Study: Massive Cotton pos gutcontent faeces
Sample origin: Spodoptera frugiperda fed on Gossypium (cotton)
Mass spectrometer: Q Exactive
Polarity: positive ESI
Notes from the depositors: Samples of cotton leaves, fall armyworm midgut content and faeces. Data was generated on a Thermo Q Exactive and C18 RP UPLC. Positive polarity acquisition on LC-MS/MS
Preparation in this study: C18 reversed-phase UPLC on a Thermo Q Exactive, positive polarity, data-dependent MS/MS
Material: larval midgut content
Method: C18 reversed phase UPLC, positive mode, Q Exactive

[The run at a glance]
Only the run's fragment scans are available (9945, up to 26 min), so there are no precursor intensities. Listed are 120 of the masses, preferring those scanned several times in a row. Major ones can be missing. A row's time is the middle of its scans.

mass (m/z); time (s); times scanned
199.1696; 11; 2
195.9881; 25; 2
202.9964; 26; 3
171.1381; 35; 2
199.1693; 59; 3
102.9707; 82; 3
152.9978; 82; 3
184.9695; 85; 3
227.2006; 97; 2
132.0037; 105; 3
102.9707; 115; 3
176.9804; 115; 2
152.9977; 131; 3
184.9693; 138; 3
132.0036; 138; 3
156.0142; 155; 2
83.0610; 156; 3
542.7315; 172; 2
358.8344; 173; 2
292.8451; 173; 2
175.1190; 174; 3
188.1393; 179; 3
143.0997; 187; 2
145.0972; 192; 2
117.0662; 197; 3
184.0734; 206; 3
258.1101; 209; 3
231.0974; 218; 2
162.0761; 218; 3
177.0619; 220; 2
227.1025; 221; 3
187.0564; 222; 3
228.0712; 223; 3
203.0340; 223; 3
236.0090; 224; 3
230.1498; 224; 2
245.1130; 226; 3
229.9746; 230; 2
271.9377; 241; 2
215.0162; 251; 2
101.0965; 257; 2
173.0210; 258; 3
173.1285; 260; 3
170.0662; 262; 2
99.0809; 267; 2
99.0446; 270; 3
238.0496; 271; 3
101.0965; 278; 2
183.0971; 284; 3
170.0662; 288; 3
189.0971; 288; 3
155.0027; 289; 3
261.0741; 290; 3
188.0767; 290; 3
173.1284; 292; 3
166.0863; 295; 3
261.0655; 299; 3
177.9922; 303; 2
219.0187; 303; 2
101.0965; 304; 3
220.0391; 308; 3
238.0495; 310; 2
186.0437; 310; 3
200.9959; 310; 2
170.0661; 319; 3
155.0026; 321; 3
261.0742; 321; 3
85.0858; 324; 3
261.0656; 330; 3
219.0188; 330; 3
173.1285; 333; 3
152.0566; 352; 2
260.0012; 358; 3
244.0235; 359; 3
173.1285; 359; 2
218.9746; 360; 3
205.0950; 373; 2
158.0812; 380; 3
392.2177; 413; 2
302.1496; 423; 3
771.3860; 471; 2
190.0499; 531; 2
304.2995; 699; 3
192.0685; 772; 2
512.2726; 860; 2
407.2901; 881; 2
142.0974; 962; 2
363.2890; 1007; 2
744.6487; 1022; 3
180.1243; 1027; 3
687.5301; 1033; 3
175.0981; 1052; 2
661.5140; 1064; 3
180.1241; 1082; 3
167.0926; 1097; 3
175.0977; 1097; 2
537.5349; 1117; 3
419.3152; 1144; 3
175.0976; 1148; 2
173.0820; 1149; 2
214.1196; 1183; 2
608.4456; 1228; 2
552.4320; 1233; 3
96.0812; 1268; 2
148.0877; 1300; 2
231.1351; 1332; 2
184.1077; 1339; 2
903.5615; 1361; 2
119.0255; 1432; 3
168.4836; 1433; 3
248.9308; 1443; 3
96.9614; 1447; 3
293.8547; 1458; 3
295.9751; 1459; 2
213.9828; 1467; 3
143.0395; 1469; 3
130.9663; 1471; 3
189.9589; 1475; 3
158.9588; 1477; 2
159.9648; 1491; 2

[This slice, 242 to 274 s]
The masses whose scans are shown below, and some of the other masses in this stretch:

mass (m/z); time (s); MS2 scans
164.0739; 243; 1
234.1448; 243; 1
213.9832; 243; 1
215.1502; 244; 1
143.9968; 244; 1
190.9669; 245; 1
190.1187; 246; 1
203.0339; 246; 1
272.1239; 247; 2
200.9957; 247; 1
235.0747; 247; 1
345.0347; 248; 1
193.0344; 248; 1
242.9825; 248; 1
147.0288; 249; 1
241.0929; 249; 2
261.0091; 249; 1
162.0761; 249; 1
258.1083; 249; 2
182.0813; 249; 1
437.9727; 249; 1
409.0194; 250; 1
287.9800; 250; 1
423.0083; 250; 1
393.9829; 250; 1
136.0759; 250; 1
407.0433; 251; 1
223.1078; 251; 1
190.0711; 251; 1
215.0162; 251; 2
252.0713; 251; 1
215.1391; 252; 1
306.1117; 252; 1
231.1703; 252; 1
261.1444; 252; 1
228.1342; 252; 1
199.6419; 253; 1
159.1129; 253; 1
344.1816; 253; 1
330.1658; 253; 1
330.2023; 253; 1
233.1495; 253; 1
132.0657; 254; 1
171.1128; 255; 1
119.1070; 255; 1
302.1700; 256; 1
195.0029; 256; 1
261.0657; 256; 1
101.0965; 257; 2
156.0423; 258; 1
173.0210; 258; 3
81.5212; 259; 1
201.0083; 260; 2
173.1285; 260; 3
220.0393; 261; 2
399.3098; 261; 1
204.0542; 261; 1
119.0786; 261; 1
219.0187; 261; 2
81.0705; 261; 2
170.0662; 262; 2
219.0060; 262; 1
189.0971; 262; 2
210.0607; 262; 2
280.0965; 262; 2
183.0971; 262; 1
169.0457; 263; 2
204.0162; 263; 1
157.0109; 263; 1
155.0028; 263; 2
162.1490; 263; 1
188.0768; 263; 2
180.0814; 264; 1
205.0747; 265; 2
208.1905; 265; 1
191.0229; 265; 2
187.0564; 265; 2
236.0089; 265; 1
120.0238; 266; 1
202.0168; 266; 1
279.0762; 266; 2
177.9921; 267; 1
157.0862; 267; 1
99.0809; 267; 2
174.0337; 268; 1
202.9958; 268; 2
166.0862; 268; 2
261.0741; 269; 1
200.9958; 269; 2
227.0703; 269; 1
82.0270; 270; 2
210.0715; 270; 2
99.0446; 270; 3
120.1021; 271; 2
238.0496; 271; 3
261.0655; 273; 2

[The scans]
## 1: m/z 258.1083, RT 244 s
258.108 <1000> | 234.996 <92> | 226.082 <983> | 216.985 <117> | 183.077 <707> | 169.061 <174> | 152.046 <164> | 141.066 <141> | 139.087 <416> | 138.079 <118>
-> The ion is C10H16N3O5+. (p = 0.93).
Peak formulas, by exact mass:
258.108 C10H16N3O5+ precursor
226.082 C9H12N3O4+ (CH4O lost)
183.077 C8H11N2O3+ (C2H5NO2 lost)
169.061 C7H9N2O3+ (C3H7NO2 lost)
152.046 C6H6N3O2+ (C4H10O3 lost)
141.066 C6H9N2O2+ (C4H7NO3 lost)
139.087 C7H11N2O+ (C3H5NO4 lost)
138.079 C7H10N2O+•

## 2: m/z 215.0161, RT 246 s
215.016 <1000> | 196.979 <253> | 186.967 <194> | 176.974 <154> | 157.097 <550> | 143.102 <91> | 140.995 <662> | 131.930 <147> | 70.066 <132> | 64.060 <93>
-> Unknown.

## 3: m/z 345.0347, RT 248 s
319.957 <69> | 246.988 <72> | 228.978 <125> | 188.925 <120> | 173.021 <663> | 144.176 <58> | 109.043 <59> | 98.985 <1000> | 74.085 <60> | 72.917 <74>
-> Ion C6H19O12P2+, likely [2M+H]+ of C3H9O6P; structure open. This ion alone may not settle the call. (p = 0.82).
Peak formulas, by exact mass:
173.021 C3H10O6P+ (C3H9O6P lost)
98.985 H4O4P+

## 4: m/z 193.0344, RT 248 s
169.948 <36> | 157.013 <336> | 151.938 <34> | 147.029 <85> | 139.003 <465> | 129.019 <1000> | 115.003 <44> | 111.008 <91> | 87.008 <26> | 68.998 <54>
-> C6H8O7, seen as [M+H]+. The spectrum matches Citric acid, O=C(O)CC(O)(CC(=O)O)C(=O)O (MSI level 2). Compound class: Organic acids and derivatives / Carboxylic acids and derivatives.
Peak formulas, by exact mass:
157.013 C6H5O5+ (2 H2O lost)
147.029 C5H7O5+ (CH2O2 lost)
129.019 C5H5O4+ (CH2O2 + H2O lost)
115.003 C4H3O4+ (C2H6O3 lost)
111.008 C5H3O3+
68.998 C3HO2+ (C3H8O5 lost)

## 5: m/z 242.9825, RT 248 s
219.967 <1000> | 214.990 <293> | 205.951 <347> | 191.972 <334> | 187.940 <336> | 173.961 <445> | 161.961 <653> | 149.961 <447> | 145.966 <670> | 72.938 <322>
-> Likely inorganic or metal-containing ion. (p = 0.80)

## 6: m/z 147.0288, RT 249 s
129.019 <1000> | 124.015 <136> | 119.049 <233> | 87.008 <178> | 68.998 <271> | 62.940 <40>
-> [M+H]+ of C5H6O5; best candidate, uncertain: Acetonedicarboxylic acid, O=C(O)CC(=O)CC(=O)O. (p = 0.62).
Chance of each structure for C5H6O5 [M+H]+:
0.62 Acetonedicarboxylic acid, O=C(O)CC(=O)CC(=O)O
0.03 Alpha-ketoglutaric acid, O=C(O)CCC(=O)C(=O)O
0.35 something else
Peak formulas, by exact mass:
129.019 C5H5O4+ (H2O lost)
87.008 C3H3O3+ (C2H4O2 lost)
68.998 C3HO2+ (C2H6O3 lost)

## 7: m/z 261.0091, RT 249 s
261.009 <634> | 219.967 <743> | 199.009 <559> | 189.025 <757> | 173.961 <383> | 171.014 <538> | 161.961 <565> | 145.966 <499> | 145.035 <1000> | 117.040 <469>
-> Likely inorganic or metal-containing ion. This scan alone may not settle the call. (p = 0.78)

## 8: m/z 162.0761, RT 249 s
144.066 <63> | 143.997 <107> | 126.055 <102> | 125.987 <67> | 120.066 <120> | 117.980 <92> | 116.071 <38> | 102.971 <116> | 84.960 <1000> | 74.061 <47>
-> Ion C6H12NO4+, likely [M+H]+ of C6H11NO4; structure open. Some main peaks are unassigned, so the spectrum may be mixed.

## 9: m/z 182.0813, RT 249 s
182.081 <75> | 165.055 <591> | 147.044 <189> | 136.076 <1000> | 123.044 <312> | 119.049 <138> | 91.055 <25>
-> C9H11NO3, seen as [M+H]+. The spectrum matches Tyrosine, NC(Cc1ccc(O)cc1)C(=O)O (MSI level 2). Belongs to Organic acids and derivatives > Carboxylic acids and derivatives.
Peak formulas, by exact mass:
182.081 C9H12NO3+ precursor
165.055 C9H9O3+ (NH3 lost)
147.044 C9H7O2+ (H2O + NH3 lost)
136.076 C8H10NO+ (CH2O2 lost)
123.044 C7H7O2+ (C2H5NO lost)
119.049 C8H7O+ (CH5NO2 lost)
91.055 C7H7+ (C2H5NO3 lost)

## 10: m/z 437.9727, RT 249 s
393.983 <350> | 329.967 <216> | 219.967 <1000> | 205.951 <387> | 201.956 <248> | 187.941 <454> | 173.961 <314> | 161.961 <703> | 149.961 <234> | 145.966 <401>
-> Likely inorganic or metal-containing ion. (p = 0.80)

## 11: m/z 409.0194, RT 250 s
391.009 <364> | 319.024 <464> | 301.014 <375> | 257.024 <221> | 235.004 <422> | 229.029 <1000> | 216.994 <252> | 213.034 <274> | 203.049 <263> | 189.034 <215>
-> Likely metal adduct ion. (p = 0.76)

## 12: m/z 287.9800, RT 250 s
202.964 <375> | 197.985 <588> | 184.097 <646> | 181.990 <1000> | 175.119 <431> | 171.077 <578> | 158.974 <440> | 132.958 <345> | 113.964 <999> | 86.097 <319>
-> Likely inorganic or metal-containing ion. (p = 0.80)

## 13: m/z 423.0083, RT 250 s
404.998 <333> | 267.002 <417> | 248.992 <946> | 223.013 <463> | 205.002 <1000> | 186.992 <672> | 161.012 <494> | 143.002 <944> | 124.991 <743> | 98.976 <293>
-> Reads as calcium adduct ion (CaC13H14NO11Na+). (p = 0.69)

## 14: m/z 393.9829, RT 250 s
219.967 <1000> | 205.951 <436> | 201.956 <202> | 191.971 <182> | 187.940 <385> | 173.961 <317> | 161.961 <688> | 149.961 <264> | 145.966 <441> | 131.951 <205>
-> Likely inorganic or metal-containing ion. (p = 0.80)

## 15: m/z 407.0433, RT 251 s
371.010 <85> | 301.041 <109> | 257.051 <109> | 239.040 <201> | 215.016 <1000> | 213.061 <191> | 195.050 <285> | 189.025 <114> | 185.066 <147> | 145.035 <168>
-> Appears at about the same time as scan 4, and together they fit one molecule, C6H8O7, as [M+H]+ there and [2M+Na]+ here. [2M+Na]+ of C6H8O7, probably Citric acid, O=C(O)CC(O)(CC(=O)O)C(=O)O. (p = 0.80). Class: Carboxylic acids and derivatives. This ion alone may not settle the call.
Peak formulas, by exact mass:
301.041 C8H13O12+ (C4H3NaO2 lost)
257.051 C7H13O10+ (C5H3NaO4 lost)
239.040 C7H11O9+ (C5H5NaO5 lost)
215.016 C6H8NaO7+ (C6H8O7 lost)
213.061 C6H13O8+ (C6H3NaO6 lost)
195.050 C6H11O7+
185.066 C5H13O7+

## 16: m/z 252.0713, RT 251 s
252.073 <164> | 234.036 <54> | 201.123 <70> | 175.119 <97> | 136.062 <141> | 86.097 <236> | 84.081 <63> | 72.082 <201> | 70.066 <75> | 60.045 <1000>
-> Ion C8H14NO8+, likely [M+H]+ of C8H13NO8; structure open. (p = 0.88).
Peak formulas, by exact mass:
252.073 C8H14NO8+ precursor
86.097 C5H12N+ (C3H2O8 lost)
84.081 C5H10N+ (C3H4O8 lost)
72.082 C4H10N+ (C4H4O8 lost)
70.066 C4H8N+ (C4H6O8 lost)
60.045 C2H6NO+ (C6H8O7 lost)

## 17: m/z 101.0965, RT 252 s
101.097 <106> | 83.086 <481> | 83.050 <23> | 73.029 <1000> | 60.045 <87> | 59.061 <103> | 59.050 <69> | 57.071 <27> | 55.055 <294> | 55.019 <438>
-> Ion C6H13O+, likely [M+H]+ of C6H12O; structure open.

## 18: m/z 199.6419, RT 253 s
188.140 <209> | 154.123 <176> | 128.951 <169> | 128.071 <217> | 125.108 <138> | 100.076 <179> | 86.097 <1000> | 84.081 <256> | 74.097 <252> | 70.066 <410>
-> No annotation.

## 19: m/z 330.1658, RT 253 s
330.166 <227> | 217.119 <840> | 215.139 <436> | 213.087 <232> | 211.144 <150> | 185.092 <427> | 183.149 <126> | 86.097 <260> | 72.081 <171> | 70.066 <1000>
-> [M+H]+ of C14H23N3O6; a weak lead is Asp-Pro-Val, CC(C)C(NC(=O)C1CCCN1C(=O)C(N)CC(=O)O)C(=O)O or something close to it. (p = 0.51).
Chance of each structure for C14H23N3O6 [M+H]+:
0.41 Asp-Pro-Val, CC(C)C(NC(=O)C1CCCN1C(=O)C(N)CC(=O)O)C(=O)O
0.59 something else
Peak formulas, by exact mass:
330.166 C14H24N3O6+ precursor
217.119 C9H17N2O4+ (C5H7NO2 lost)
215.139 C10H19N2O3+ (C4H5NO3 lost)
213.087 C9H13N2O4+ (C5H11NO2 lost)
211.144 C11H19N2O2+ (C3H5NO4 lost)
185.092 C8H13N2O3+ (C6H11NO3 lost)
183.149 C10H19N2O+ (C4H5NO5 lost)
86.097 C5H12N+
72.081 C4H10N+
70.066 C4H8N+

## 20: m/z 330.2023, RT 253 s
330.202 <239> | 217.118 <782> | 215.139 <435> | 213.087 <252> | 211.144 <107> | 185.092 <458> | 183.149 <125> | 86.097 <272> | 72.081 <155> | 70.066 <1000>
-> [M+H]+ of C15H27N3O5; a weak lead is Ile-Pro-Thr, CCC(C)C(N)C(=O)N1CCCC1C(=O)NC(C(=O)O)C(C)O or something close to it. (p = 0.50).
Peak formulas, by exact mass:
330.202 C15H28N3O5+ precursor
217.118 C9H17N2O4+ (C6H11NO lost)
215.139 C10H19N2O3+ (C5H9NO2 lost)
213.087 C9H13N2O4+ (C6H15NO lost)
211.144 C11H19N2O2+ (C4H9NO3 lost)
185.092 C8H13N2O3+ (C7H15NO2 lost)
183.149 C10H19N2O+ (C5H9NO4 lost)
86.097 C5H12N+
72.081 C4H10N+
70.066 C4H8N+

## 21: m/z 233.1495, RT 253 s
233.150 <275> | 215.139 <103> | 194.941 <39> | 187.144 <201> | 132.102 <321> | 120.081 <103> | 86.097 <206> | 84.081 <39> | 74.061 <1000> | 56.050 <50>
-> Ion C10H21N2O4+, likely [M+H]+ of C10H20N2O4; structure open. (p = 0.97). Class: Carboxylic acids and derivatives.
Peak formulas, by exact mass:
233.150 C10H21N2O4+ precursor
215.139 C10H19N2O3+ (H2O lost)
187.144 C9H19N2O2+ (CH2O2 lost)
132.102 C6H14NO2+ (C4H7NO2 lost)
120.081 C8H10N+
86.097 C5H12N+ (C5H9NO4 lost)
74.061 C3H8NO+ (C7H13NO3 lost)
56.050 C3H6N+ (C7H15NO4 lost)

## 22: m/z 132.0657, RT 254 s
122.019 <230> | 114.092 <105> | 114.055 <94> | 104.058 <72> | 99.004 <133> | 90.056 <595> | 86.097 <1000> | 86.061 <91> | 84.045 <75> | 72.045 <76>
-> The ion is C5H10NO3+. This scan alone may not settle the call. Some main peaks are unassigned, so the spectrum may be mixed.

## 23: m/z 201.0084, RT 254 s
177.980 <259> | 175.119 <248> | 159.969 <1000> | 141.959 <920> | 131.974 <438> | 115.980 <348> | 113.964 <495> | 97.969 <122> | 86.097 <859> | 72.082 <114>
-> Likely inorganic or metal-containing ion. (p = 0.80)

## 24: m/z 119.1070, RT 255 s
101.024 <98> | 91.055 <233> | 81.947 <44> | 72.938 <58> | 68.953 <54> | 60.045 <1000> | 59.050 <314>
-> Ion formula probably C6H15O2+. This ion alone may not settle the call. Some main peaks are unassigned, so the spectrum may be mixed.

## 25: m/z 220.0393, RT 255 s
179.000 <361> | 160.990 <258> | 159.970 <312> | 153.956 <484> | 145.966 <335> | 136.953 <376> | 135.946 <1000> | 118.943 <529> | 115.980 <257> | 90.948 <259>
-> Likely inorganic or metal-containing ion. (p = 0.80)

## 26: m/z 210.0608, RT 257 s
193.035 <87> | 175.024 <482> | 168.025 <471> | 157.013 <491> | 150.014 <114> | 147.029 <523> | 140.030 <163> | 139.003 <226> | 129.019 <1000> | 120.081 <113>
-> [M+NH4]+ of C6H8O7, probably Citric acid, O=C(O)CC(O)(CC(=O)O)C(=O)O. (p = 0.75). Class: Carboxylic acids and derivatives.
Chance of each structure for C6H8O7 [M+NH4]+:
0.75 Citric acid, O=C(O)CC(O)(CC(=O)O)C(=O)O
0.25 something else
Peak formulas, by exact mass:
193.035 C6H9O7+ (NH3 lost)
175.024 C6H7O6+ (H2O + NH3 lost)
157.013 C6H5O5+ (2 H2O + NH3 lost)
147.029 C5H7O5+ (CH5NO2 lost)
129.019 C5H5O4+

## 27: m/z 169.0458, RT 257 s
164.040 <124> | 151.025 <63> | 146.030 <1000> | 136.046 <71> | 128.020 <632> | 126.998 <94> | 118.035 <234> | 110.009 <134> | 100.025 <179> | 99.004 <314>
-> Reads as magnesium adduct ion (MgC5H9N2O3+). This scan alone may not settle the call. (p = 0.91)

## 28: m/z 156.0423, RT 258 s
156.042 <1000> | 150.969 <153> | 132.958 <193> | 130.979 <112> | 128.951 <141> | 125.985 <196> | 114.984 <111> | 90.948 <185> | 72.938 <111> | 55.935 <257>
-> Unknown.

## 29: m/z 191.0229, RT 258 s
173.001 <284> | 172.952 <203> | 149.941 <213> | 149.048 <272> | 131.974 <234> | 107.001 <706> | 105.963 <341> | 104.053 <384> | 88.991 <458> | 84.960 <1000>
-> Reads as calcium adduct ion (CaC6H10NO2Na+). (p = 0.73)

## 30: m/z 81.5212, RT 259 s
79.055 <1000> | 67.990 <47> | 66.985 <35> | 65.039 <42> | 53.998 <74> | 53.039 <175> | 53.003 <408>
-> Unknown.

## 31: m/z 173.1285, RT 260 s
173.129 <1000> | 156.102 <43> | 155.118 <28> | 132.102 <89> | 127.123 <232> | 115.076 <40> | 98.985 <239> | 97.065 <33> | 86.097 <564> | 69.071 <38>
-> Ion C8H17N2O2+, likely [M+H]+ of C8H16N2O2; structure open. (p = 0.98). Class: Carboxylic acids and derivatives.
Chance of each structure for C8H16N2O2 [M+H]+:
0.13 CC(N)=NC(CC(C)C)C(=O)O (in silico)
0.87 something else
Peak formulas, by exact mass:
173.129 C8H17N2O2+ precursor
156.102 C8H14NO2+ (NH3 lost)
155.118 C8H15N2O+ (H2O lost)
132.102 C6H14NO2+ (C2H3N lost)
127.123 C7H15N2+ (CH2O2 lost)
115.076 C6H11O2+ (C2H6N2 lost)
97.065 C6H9O+ (C2H8N2O lost)
86.097 C5H12N+ (C3H5NO2 lost)
69.071 C5H9+ (C3H8N2O2 lost)

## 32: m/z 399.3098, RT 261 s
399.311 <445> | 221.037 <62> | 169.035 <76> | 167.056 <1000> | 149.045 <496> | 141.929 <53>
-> Likely siloxane background ion. (p = 0.95)

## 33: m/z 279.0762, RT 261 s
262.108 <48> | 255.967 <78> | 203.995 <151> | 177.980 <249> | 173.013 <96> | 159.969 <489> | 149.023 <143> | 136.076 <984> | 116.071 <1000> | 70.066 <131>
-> Ion formula probably C16H11N2O3+. The call may need more than this one scan.

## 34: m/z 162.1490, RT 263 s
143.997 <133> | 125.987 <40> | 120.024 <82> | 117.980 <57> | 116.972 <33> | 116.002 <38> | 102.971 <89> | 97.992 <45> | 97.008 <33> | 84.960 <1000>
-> Ion formula probably C8H20NO2+. Some main peaks are unassigned, so the spectrum may be mixed.

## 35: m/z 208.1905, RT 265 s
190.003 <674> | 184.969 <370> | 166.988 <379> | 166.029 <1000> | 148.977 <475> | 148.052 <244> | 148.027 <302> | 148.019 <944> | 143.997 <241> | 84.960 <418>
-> Likely inorganic or metal-containing ion. This scan alone may not settle the call. (p = 0.78)

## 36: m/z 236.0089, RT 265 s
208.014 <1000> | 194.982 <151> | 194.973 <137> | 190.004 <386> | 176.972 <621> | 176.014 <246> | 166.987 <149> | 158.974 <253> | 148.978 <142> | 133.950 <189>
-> Likely inorganic or metal-containing ion. (p = 0.80)

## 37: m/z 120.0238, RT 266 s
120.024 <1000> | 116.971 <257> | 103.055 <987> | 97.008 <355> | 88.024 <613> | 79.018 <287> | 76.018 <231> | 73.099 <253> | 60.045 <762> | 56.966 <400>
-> Fragments with one fitting formula: 60.045 C2H6NO+.

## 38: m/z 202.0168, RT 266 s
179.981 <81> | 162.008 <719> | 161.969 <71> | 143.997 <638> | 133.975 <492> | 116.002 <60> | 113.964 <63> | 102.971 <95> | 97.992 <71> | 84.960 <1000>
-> Likely inorganic or metal-containing ion. (p = 0.80)

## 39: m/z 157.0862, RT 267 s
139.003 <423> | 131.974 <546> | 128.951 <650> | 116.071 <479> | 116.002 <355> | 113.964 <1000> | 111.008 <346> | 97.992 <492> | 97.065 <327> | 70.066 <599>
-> Mass differences fit C2H4O2 to 97.065. Fragments with one fitting formula: 116.071 C5H10NO2+, 97.065 C6H9O+.

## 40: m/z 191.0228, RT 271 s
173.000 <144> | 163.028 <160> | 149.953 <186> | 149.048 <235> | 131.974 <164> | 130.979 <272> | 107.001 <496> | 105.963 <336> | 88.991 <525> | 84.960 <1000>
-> Reads as calcium adduct ion (CaC6H10NO2Na+). (p = 0.73)

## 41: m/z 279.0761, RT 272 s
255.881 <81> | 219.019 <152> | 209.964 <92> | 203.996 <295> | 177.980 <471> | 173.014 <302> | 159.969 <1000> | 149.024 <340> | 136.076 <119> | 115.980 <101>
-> Ion formula probably C16H11N2O3+. The call may need more than this one scan. Some main peaks are unassigned, so the spectrum may be mixed.

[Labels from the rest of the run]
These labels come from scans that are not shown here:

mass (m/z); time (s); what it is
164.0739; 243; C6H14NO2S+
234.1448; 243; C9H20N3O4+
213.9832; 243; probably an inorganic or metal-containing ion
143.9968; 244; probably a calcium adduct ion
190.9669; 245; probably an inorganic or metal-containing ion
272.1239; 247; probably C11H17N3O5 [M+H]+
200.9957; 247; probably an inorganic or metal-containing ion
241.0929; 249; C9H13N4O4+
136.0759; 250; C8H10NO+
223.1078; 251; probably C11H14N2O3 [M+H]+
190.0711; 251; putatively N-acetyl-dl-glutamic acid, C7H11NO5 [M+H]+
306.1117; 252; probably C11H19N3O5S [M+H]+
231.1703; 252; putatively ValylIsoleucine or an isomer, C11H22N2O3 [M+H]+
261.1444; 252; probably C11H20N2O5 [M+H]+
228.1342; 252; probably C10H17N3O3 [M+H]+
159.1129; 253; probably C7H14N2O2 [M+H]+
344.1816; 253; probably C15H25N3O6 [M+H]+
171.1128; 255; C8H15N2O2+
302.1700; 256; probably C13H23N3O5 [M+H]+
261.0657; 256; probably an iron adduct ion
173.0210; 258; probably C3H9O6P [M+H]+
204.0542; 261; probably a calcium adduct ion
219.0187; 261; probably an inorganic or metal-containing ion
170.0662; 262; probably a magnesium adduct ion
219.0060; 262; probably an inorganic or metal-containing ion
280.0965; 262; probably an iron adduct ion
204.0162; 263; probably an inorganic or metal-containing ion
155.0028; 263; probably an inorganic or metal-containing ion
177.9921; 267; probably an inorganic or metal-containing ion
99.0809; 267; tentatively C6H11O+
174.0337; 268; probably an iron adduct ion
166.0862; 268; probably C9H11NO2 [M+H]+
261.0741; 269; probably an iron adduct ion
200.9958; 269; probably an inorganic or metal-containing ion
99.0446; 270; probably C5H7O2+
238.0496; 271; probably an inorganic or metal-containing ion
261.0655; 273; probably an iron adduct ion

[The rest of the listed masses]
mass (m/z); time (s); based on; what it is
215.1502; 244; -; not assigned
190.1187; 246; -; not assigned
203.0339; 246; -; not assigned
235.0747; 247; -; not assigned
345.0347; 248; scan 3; probably C3H9O6P [2M+H]+
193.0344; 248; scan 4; putatively Citric acid, C6H8O7 [M+H]+
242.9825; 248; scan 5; probably an inorganic or metal-containing ion
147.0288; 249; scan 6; tentatively Acetonedicarboxylic acid, C5H6O5 [M+H]+
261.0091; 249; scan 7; probably an inorganic or metal-containing ion
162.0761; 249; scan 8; probably C6H11NO4 [M+H]+ (the spectrum may be mixed)
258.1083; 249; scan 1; C10H16N3O5+
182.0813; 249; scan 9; putatively Tyrosine, C9H11NO3 [M+H]+
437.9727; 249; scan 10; probably an inorganic or metal-containing ion
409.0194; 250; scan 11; probably a metal adduct ion
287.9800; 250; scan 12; probably an inorganic or metal-containing ion
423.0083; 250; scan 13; probably a calcium adduct ion
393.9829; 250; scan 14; probably an inorganic or metal-containing ion
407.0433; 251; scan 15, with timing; probably [2M+Na]+ of the molecule that gives 193.0344 (putatively Citric acid)
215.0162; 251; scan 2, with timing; probably [M+Na]+ of the molecule that gives 193.0344 (putatively Citric acid)
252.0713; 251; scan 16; probably C8H13NO8 [M+H]+
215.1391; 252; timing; probably [M+H-H2O]+ of the molecule that gives 233.1495 (C10H20N2O4)
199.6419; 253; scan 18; not assigned
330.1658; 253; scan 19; tentatively Asp-Pro-Val or an isomer, C14H23N3O6 [M+H]+
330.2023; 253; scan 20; tentatively Ile-Pro-Thr or an isomer, C15H27N3O5 [M+H]+
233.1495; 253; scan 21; probably C10H20N2O4 [M+H]+
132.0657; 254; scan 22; probably C5H10NO3+ (the spectrum may be mixed)
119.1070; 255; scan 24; tentatively C6H15O2+ (the spectrum may be mixed)
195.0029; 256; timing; probably [M+Na]+ of the molecule that gives 173.0210 (C3H9O6P)
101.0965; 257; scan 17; probably C6H12O [M+H]+
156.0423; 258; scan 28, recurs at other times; not assigned (perhaps background, or a peak's tail)
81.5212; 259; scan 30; not assigned
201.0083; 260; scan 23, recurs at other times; probably an inorganic or metal-containing ion (perhaps background, or a peak's tail)
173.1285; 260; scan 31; probably C8H16N2O2 [M+H]+
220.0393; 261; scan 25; probably an inorganic or metal-containing ion
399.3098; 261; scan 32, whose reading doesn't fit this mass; not assigned
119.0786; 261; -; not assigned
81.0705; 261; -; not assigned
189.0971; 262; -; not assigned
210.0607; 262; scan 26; likely Citric acid, C6H8O7 [M+NH4]+
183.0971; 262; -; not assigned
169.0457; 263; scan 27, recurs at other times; probably a magnesium adduct ion (perhaps background, or a peak's tail)
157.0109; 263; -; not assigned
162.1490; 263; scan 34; tentatively C8H20NO2+ (the spectrum may be mixed)
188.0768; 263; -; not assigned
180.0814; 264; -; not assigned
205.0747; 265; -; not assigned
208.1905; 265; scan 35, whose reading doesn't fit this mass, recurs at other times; not assigned (perhaps background, or a peak's tail)
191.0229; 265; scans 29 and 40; probably a calcium adduct ion
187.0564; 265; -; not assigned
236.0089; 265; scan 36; probably an inorganic or metal-containing ion
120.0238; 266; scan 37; not assigned
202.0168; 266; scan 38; probably an inorganic or metal-containing ion
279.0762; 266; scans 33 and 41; tentatively C16H11N2O3+
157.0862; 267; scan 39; not assigned
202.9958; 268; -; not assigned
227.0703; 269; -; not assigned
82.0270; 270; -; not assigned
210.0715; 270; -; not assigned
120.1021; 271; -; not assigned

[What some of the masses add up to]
- At 248 s, 3 masses probably come from one molecule, putatively Citric acid (C6H8O7): 193.0344 [M+H]+, 215.0162 [M+Na]+ and 407.0433 [2M+Na]+.
- At 253 s, 2 masses probably come from one molecule, C10H20N2O4: 233.1495 [M+H]+ and 215.1391 [M+H-H2O]+.
- At 258 s, 2 masses probably come from one molecule, C3H9O6P: 173.0210 [M+H]+ and 195.0029 [M+Na]+.